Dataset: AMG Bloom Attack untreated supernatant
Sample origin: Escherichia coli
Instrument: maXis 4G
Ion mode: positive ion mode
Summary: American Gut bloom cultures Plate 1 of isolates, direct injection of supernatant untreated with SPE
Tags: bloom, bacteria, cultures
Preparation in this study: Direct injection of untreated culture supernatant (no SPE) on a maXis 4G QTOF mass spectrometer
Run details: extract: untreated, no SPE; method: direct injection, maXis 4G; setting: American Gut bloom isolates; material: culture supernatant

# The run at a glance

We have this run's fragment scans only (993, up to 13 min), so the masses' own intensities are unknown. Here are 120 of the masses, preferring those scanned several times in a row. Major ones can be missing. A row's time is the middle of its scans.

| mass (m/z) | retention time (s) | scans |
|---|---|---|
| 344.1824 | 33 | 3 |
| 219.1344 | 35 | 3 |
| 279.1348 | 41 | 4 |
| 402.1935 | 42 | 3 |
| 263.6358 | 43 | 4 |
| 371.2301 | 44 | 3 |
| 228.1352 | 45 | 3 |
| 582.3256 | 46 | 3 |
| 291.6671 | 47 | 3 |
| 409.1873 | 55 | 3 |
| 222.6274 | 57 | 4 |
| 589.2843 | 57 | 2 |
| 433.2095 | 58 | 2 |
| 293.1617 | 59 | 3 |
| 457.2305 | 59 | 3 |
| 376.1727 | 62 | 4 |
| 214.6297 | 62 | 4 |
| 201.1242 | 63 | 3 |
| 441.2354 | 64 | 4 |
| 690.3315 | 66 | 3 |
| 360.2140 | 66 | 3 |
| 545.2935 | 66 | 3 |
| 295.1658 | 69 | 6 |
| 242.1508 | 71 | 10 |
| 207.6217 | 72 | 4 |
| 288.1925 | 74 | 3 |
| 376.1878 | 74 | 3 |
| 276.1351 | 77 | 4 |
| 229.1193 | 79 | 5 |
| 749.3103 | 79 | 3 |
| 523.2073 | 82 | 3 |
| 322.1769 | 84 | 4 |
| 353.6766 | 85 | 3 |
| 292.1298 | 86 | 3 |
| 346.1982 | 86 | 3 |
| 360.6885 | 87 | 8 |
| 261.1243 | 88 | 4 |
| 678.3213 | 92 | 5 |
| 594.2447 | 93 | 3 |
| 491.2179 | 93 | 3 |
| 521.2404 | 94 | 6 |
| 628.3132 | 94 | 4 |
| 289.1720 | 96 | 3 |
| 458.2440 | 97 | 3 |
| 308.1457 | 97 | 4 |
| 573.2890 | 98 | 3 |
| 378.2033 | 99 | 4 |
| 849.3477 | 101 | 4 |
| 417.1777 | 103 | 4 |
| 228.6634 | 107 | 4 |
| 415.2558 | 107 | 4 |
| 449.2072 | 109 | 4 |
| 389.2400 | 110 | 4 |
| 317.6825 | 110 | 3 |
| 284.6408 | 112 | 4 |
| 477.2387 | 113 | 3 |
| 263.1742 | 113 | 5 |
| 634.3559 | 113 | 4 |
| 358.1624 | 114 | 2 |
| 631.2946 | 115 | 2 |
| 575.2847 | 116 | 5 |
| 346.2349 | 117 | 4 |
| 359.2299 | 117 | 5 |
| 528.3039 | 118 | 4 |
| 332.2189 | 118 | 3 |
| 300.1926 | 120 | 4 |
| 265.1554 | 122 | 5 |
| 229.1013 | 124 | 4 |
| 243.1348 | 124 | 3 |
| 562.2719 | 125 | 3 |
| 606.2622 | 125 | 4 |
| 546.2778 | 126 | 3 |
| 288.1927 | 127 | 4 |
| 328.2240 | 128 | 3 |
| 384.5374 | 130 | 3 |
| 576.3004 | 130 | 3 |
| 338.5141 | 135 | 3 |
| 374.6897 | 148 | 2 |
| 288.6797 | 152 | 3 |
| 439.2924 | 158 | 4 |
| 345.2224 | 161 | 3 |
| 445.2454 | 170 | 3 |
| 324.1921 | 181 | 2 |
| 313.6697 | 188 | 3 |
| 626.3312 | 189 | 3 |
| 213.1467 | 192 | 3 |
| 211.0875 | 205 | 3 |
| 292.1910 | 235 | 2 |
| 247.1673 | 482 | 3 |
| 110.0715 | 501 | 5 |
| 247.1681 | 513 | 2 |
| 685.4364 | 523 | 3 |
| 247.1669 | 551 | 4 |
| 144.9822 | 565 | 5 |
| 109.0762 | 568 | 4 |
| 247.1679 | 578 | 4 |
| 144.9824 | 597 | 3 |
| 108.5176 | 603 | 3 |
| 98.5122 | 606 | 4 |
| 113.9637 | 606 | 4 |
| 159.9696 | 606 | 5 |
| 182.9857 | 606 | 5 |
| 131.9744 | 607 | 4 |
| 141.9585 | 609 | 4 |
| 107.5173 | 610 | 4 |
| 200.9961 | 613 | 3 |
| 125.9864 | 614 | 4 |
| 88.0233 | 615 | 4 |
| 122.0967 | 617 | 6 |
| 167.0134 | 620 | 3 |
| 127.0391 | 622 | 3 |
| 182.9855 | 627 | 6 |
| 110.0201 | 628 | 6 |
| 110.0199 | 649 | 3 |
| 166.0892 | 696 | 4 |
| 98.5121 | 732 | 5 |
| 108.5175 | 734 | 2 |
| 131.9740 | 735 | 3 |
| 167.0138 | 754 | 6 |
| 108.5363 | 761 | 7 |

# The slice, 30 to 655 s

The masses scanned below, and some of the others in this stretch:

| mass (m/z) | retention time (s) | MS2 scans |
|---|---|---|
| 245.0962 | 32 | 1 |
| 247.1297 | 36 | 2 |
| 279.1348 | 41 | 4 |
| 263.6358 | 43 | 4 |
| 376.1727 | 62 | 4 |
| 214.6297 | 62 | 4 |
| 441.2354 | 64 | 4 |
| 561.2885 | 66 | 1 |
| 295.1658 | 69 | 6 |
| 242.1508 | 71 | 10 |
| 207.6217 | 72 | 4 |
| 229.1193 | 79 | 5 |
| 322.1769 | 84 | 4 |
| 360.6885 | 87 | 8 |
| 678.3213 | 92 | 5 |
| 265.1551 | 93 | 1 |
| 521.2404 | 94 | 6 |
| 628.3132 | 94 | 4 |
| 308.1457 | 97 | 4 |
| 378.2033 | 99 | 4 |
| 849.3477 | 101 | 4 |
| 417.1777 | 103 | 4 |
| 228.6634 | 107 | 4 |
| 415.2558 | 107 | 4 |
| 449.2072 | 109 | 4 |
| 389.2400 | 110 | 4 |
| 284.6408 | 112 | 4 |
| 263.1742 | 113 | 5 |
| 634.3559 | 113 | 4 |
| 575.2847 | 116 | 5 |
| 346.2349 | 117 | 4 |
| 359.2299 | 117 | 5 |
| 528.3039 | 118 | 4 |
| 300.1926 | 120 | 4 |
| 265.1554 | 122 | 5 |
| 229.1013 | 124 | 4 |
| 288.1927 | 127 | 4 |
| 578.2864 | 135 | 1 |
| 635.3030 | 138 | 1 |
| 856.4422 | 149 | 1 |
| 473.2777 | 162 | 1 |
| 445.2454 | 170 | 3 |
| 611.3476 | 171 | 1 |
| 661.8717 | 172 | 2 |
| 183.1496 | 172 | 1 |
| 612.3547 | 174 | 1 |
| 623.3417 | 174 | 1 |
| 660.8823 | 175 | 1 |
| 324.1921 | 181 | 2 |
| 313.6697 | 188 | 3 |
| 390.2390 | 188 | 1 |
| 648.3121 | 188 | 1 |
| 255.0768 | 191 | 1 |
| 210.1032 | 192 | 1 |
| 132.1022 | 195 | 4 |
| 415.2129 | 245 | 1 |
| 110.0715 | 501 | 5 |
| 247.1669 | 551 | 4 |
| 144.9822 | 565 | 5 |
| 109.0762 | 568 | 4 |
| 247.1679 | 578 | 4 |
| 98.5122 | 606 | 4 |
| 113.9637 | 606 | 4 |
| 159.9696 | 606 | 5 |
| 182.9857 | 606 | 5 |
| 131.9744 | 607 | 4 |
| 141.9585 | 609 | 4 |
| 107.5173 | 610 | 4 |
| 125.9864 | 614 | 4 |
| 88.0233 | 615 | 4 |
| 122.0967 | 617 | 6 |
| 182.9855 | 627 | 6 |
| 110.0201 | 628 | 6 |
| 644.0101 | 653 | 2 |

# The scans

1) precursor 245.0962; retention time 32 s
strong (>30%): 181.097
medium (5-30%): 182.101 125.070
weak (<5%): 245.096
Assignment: The ion is C10H17N2O3S+. Estimated probability 1.00. Class: Carboxylic acids and derivatives.
Annotated peaks: 125.070: C6H9N2O+; 181.097: C9H13N2O2+; 245.096: C10H17N2O3S+ precursor

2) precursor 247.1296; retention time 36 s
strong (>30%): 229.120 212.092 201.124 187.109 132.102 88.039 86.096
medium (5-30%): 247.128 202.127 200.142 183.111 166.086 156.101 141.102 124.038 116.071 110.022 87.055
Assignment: The ion is C10H19N2O5+. Estimated probability 1.00. Class: Carboxylic acids and derivatives. May be an in-source fragment.
Annotated peaks: 86.096: C5H12N+; 87.055: C3H7N2O+; 88.039: C3H6NO2+; 116.071: C5H10NO2+; 132.102: C6H14NO2+; 141.102: C7H13N2O+; 156.101: C8H14NO2+; 166.086: C9H12NO2+; 201.124: C9H17N2O3+; 212.092: C10H14NO4+; 247.128: C10H19N2O5+ precursor

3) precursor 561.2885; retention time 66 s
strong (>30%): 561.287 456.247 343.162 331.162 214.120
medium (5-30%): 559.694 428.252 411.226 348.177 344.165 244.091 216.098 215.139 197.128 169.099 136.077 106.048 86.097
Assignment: C23H41N6O10+; most likely C23H40N6O10 as [M+H]+. No structure assigned. Estimated probability 0.94. Class: Carboxylic acids and derivatives.
Annotated peaks: 86.097: C5H12N+; 136.077: C8H10NO+; 197.128: C10H17N2O2+; 215.139: C10H19N2O3+; 216.098: C8H14N3O4+; 331.162: C13H23N4O6+; 343.162: C14H23N4O6+; 348.177: C14H26N3O7+; 561.287: C23H41N6O10+ precursor

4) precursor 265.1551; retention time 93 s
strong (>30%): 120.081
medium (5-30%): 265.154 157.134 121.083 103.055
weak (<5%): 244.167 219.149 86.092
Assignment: Phenylalanylvaline, CC(C)C(NC(=O)C(N)Cc1ccccc1)C(=O)O or a close isomer (C14H20N2O3, [M+H]+). Estimated probability 0.92. Class: Carboxylic acids and derivatives.
Annotated peaks: 103.055: C8H7+; 120.081: C8H10N+; 157.134: C8H17N2O+; 265.154: C14H21N2O3+ precursor

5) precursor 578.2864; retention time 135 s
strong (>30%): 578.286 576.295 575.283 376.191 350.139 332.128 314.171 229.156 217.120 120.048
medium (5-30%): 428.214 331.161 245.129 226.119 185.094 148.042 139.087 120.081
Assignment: C24H44N5O9S+; most likely C24H43N5O9S as [M+H]+. No structure assigned. Estimated probability 0.83.
Annotated peaks: 120.048: C4H10NOS+; 120.081: C8H10N+; 139.087: C7H11N2O+; 148.042: C5H10NO2S+; 185.094: C11H11N3+•; 226.119: C10H16N3O3+; 245.129: C14H17N2O2+; 314.171: C14H24N3O5+; 331.161: C13H23N4O6+; 332.128: C13H22N3O5S+; 350.139: C13H24N3O6S+; 428.214: C18H30N5O7+; 578.286: C24H44N5O9S+ precursor
Chance of each structure for C24H43N5O9S [M+H]+: CC(C)CC(NC(=O)C1CCCN1C(=O)C(CCS(C)=O)NC(=O)C(NC(=O)C(N)C(C)O)C(C)O)C(=O)O (in silico) 0.07; CCC(C)C(NC(=O)C1CCCN1C(=O)C(CCS(C)=O)NC(=O)C(NC(=O)C(N)C(C)O)C(C)O)C(=O)O (in silico) 0.03; not listed 0.90

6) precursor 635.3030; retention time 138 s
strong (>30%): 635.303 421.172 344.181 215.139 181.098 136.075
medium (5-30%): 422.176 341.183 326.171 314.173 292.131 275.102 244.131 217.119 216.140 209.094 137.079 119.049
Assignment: C29H43N6O10+; most likely C29H42N6O10 as [M+H]+. No structure assigned. Estimated probability 0.96. Class: Carboxylic acids and derivatives.
Annotated peaks: 119.049: C8H7O+; 136.075: C8H10NO+; 181.098: C9H13N2O2+; 209.094: C13H11N3+•; 215.139: C10H19N2O3+; 275.102: C14H15N2O4+; 326.171: C15H24N3O5+; 341.183: C15H25N4O5+; 344.181: C15H26N3O6+; 421.172: C19H25N4O7+; 635.303: C29H43N6O10+ precursor
Chance of each structure for C29H42N6O10 [M+H]+: CC(C)C(NC(=O)C1CCCN1C(=O)C(CCC(=O)O)NC(=O)C(CCC(N)=O)NC(=O)C(N)Cc1ccc(O)cc1)C(=O)O (in silico) 0.23; not listed 0.77

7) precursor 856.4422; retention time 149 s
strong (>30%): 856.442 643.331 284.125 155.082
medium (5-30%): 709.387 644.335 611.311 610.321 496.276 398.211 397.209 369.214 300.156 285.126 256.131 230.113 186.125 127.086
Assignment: C37H62N9O14+; most likely C37H61N9O14 as [M+H]+. No structure assigned. Estimated probability 0.81. Class: Carboxylic acids and derivatives.
Annotated peaks: 127.086: C6H11N2O+; 155.082: C7H11N2O2+; 256.131: C12H14N7+; 300.156: C13H22N3O5+; 856.442: C37H62N9O14+ precursor
Chance of each structure for C37H61N9O14 [M+H]+: CCC(C)C(NC(=O)C(CCC(=O)O)NC(=O)CNC(=O)C1CCCN1C(=O)C(NC(=O)C(N)CC(N)=O)C(C)C)C(=O)NC(C(=O)NC(CCC(=O)O)C(=O)O)C(C)C (in silico) 0.07; CC(C)CC(NC(=O)C(CCC(=O)O)NC(=O)CNC(=O)C1CCCN1C(=O)C(NC(=O)C(N)CC(N)=O)C(C)C)C(=O)NC(C(=O)NC(CCC(=O)O)C(=O)O)C(C)C (in silico) 0.04; not listed 0.89

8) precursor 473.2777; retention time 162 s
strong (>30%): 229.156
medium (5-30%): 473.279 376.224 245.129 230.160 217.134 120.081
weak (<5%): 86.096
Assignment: C25H37N4O5+; most likely C25H36N4O5 as [M+H]+. No structure assigned.

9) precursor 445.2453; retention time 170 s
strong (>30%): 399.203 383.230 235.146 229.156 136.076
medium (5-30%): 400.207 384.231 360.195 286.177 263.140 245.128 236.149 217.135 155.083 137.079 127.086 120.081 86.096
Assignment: Mass differences fit C2H6O to 399.203. Fragments with one fitting formula: 136.076 C8H10NO+, 120.081 C8H10N+, 86.096 C5H12N+.

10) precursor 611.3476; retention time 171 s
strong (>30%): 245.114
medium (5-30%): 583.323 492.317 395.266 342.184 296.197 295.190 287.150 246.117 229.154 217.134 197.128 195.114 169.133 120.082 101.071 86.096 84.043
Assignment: Fragments with one fitting formula: 169.133 C9H17N2O+, 101.071 C4H9N2O+.

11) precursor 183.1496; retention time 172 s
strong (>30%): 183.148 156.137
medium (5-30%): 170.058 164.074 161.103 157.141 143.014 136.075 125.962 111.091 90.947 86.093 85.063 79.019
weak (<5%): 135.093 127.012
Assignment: The ion is C10H19N2O+. This scan alone may not settle the call.

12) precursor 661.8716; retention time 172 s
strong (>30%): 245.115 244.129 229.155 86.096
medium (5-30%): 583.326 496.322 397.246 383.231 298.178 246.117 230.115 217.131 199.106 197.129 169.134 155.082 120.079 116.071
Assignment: Fragments with one fitting formula: 169.134 C9H17N2O+, 155.082 C7H11N2O2+, 86.096 C5H12N+.

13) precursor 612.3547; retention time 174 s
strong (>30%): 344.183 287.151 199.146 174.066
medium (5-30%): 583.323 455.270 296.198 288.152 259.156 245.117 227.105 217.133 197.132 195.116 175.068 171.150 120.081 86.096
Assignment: Fragments with one fitting formula: 120.081 C8H10N+, 86.096 C5H12N+.

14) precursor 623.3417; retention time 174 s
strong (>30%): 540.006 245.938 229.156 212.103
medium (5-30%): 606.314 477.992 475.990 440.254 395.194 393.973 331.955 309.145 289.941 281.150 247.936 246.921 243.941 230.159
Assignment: C29H47N6O9+; most likely C29H46N6O9 as [M+H]+. No structure assigned.

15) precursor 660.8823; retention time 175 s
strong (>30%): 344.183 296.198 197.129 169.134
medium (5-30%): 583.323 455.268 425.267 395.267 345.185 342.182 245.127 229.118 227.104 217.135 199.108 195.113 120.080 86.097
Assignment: Fragments with one fitting formula: 169.134 C9H17N2O+, 120.080 C8H10N+, 86.097 C5H12N+.

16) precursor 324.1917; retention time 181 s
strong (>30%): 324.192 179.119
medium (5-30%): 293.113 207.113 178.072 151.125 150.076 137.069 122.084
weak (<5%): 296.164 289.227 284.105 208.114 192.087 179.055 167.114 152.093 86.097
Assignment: C16H26N3O4+; most likely C16H25N3O4 as [M+H]+. No structure assigned. Estimated probability 0.83. Class: Carboxylic acids and derivatives. This scan alone may not settle the call.
Annotated peaks: 86.097: C5H12N+; 122.084: C7H10N2+•; 150.076: C5H12NO4+; 152.093: C5H14NO4+; 179.119: C10H15N2O+; 207.113: C11H15N2O2+; 324.192: C16H26N3O4+ precursor

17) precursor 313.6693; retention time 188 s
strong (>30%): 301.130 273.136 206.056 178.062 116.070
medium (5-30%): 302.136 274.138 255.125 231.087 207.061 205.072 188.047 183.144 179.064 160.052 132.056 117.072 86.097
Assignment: Fragments with one fitting formula: 86.097 C5H12N+.

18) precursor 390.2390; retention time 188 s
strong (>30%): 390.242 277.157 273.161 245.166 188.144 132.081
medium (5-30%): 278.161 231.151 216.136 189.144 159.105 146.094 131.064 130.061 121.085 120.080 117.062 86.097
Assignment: Fragments with one fitting formula: 132.081 C9H10N+, 120.080 C8H10N+, 86.097 C5H12N+. Formula candidates: C17H38NNaO5P+, score 0.14; C21H32N3O4+, score 0.13.

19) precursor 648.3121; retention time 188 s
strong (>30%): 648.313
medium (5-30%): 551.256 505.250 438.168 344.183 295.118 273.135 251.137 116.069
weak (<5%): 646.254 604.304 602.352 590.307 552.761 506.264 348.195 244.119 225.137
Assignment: C31H43N7NaO7+; most likely C31H43N7O7 as [M+Na]+. No structure assigned. Estimated probability 0.90. Class: Carboxylic acids and derivatives. This ion alone may not settle the call.
Annotated peaks: 225.137: C13H18N2Na+; 244.119: C12H14N5O+; 251.137: C11H20N2NaO3+; 273.135: C14H17N4O2+; 438.168: C26H25NNaO4+; 505.250: C22H36N5NaO7+•; 648.313: C31H43N7NaO7+ precursor

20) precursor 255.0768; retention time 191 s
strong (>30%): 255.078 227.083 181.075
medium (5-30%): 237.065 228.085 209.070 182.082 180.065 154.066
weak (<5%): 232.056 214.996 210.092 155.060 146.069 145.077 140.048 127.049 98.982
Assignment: C14H11N2O3+; most likely C14H10N2O3 as [M+H]+. No structure assigned. This scan alone may not settle the call. Estimated probability 0.92.
Annotated peaks: 154.066: C11H8N+; 155.060: C10H7N2+; 181.075: C12H9N2+; 209.070: C13H9N2O+; 255.078: C14H11N2O3+ precursor
Chance of each structure for C14H10N2O3 [M+H]+: O=C(O)c1cc2c([nH]c3ccccc32)c(C=CO)n1 (in silico) 0.06; 9H-Pyrido(3,4-b)indole-3-carboxylic acid, 1-acetyl-, CC(=O)c1nc(C(=O)O)cc2c1[nH]c1ccccc12 0.05; 5-methyl-4-oxo-1H-1,10-phenanthroline-2-carboxylic acid, Cc1cc2cccnc2c2[nH]c(C(=O)O)cc(=O)c12 0.03; not listed 0.86

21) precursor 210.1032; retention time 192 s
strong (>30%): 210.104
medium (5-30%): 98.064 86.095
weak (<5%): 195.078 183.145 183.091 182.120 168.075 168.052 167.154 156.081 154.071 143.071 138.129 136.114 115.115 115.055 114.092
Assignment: Mass differences fit HCN to 183.091. Fragments with one fitting formula: 156.081 C11H10N+.

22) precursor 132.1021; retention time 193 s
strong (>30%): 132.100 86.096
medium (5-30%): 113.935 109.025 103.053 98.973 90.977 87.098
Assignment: Mass differences fit CH2O2 to 86.096. Fragments with one fitting formula: 86.096 C5H12N+. Formula candidates: C6H14NO2+, score 0.26.

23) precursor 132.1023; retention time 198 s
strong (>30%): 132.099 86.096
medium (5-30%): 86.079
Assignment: C6H14NO2+; most likely C6H13NO2 as [M+H]+. No structure assigned. Estimated probability 0.91. Class: Carboxylic acids and derivatives. This scan alone may not settle the call.
Annotated peaks: 86.096: C5H12N+
Chance of each structure for C6H13NO2 [M+H]+: Isoleucine, CCC(C)C(N)C(=O)O 0.14; Leucine, CC(C)CC(N)C(=O)O 0.04; not listed 0.82

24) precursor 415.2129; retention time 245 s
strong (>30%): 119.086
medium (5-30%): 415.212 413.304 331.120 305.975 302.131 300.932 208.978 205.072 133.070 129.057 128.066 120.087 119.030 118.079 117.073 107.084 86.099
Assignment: The ion is C24H31O6+. Estimated probability 0.90.
Annotated peaks: 119.086: C9H11+; 415.212: C24H31O6+ precursor

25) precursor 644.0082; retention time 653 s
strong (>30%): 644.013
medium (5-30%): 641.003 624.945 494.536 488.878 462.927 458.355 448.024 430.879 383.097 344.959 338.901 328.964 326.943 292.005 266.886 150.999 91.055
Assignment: Likely inorganic or metal-containing ion. Estimated probability 0.65.

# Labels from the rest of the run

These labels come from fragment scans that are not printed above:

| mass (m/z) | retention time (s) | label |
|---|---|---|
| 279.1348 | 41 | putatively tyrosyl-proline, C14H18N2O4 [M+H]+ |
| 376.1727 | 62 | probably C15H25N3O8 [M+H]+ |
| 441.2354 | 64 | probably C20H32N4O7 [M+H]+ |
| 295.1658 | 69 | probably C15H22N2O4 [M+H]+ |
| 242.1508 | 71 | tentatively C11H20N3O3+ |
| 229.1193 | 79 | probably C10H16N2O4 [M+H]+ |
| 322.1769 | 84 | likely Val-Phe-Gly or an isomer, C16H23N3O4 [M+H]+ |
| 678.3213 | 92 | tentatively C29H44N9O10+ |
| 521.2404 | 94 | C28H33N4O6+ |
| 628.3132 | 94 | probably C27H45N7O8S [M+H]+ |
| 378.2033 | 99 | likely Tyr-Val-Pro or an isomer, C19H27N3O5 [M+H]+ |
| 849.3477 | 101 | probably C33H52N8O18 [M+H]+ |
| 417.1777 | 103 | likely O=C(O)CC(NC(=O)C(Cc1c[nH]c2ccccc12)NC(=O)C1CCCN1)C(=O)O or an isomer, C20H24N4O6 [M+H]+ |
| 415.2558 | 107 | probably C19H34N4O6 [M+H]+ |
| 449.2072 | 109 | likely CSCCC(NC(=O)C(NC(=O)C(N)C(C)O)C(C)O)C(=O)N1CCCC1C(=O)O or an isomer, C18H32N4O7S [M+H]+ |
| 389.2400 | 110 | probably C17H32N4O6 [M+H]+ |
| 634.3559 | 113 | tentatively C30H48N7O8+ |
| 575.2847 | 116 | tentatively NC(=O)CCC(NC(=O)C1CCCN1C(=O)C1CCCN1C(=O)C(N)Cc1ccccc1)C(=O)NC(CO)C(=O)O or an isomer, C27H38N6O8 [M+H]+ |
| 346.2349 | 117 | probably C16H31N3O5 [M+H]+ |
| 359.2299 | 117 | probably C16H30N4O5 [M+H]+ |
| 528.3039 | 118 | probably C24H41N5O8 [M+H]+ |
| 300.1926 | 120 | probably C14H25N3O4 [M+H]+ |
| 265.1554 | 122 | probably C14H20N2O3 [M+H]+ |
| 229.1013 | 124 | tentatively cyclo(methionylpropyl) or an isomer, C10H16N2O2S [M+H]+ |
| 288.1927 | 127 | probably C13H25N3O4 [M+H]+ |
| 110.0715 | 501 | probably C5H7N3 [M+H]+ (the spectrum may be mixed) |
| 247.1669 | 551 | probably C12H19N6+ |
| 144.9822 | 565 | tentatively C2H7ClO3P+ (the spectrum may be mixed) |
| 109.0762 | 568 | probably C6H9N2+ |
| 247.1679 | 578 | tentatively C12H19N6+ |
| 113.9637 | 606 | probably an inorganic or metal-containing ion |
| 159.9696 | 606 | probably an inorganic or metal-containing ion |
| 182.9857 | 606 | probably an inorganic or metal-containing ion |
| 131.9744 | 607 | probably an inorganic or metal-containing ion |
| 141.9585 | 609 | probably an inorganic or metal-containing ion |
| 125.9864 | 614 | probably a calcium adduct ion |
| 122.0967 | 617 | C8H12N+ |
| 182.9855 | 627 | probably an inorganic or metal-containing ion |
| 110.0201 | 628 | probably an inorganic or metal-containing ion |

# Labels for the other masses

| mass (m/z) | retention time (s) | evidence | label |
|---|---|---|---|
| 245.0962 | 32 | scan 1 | C10H17N2O3S+ |
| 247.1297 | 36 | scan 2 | C10H19N2O5+ |
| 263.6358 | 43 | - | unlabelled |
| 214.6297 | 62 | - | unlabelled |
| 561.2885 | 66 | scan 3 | probably C23H40N6O10 [M+H]+ |
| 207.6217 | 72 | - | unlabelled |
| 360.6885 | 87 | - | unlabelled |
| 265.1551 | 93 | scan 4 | Phenylalanylvaline or an isomer, C14H20N2O3 [M+H]+ |
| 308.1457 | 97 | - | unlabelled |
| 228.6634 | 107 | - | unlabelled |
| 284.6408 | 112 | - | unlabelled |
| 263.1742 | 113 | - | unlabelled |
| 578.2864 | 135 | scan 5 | probably C24H43N5O9S [M+H]+ |
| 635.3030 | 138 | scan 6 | probably C29H42N6O10 [M+H]+ |
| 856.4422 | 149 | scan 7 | probably C37H61N9O14 [M+H]+ |
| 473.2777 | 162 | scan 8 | probably C25H36N4O5 [M+H]+ |
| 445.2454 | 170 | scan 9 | unlabelled |
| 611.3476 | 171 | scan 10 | unlabelled |
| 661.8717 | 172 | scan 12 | unlabelled |
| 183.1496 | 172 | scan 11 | probably C10H19N2O+ |
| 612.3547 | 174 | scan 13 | unlabelled |
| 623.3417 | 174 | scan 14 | probably C29H46N6O9 [M+H]+ |
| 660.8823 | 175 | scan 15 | unlabelled |
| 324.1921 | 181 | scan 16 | probably C16H25N3O4 [M+H]+ |
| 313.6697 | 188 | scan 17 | unlabelled |
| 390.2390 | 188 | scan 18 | unlabelled |
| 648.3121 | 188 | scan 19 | probably C31H43N7O7 [M+Na]+ |
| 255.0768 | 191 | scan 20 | probably C14H10N2O3 [M+H]+ |
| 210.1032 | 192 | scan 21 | unlabelled |
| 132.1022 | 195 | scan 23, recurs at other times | probably C6H13NO2 [M+H]+ (perhaps background, or a peak's tail) |
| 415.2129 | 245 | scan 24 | C24H31O6+ |
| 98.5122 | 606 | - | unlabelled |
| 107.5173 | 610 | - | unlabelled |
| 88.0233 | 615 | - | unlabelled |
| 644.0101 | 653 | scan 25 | probably an inorganic or metal-containing ion |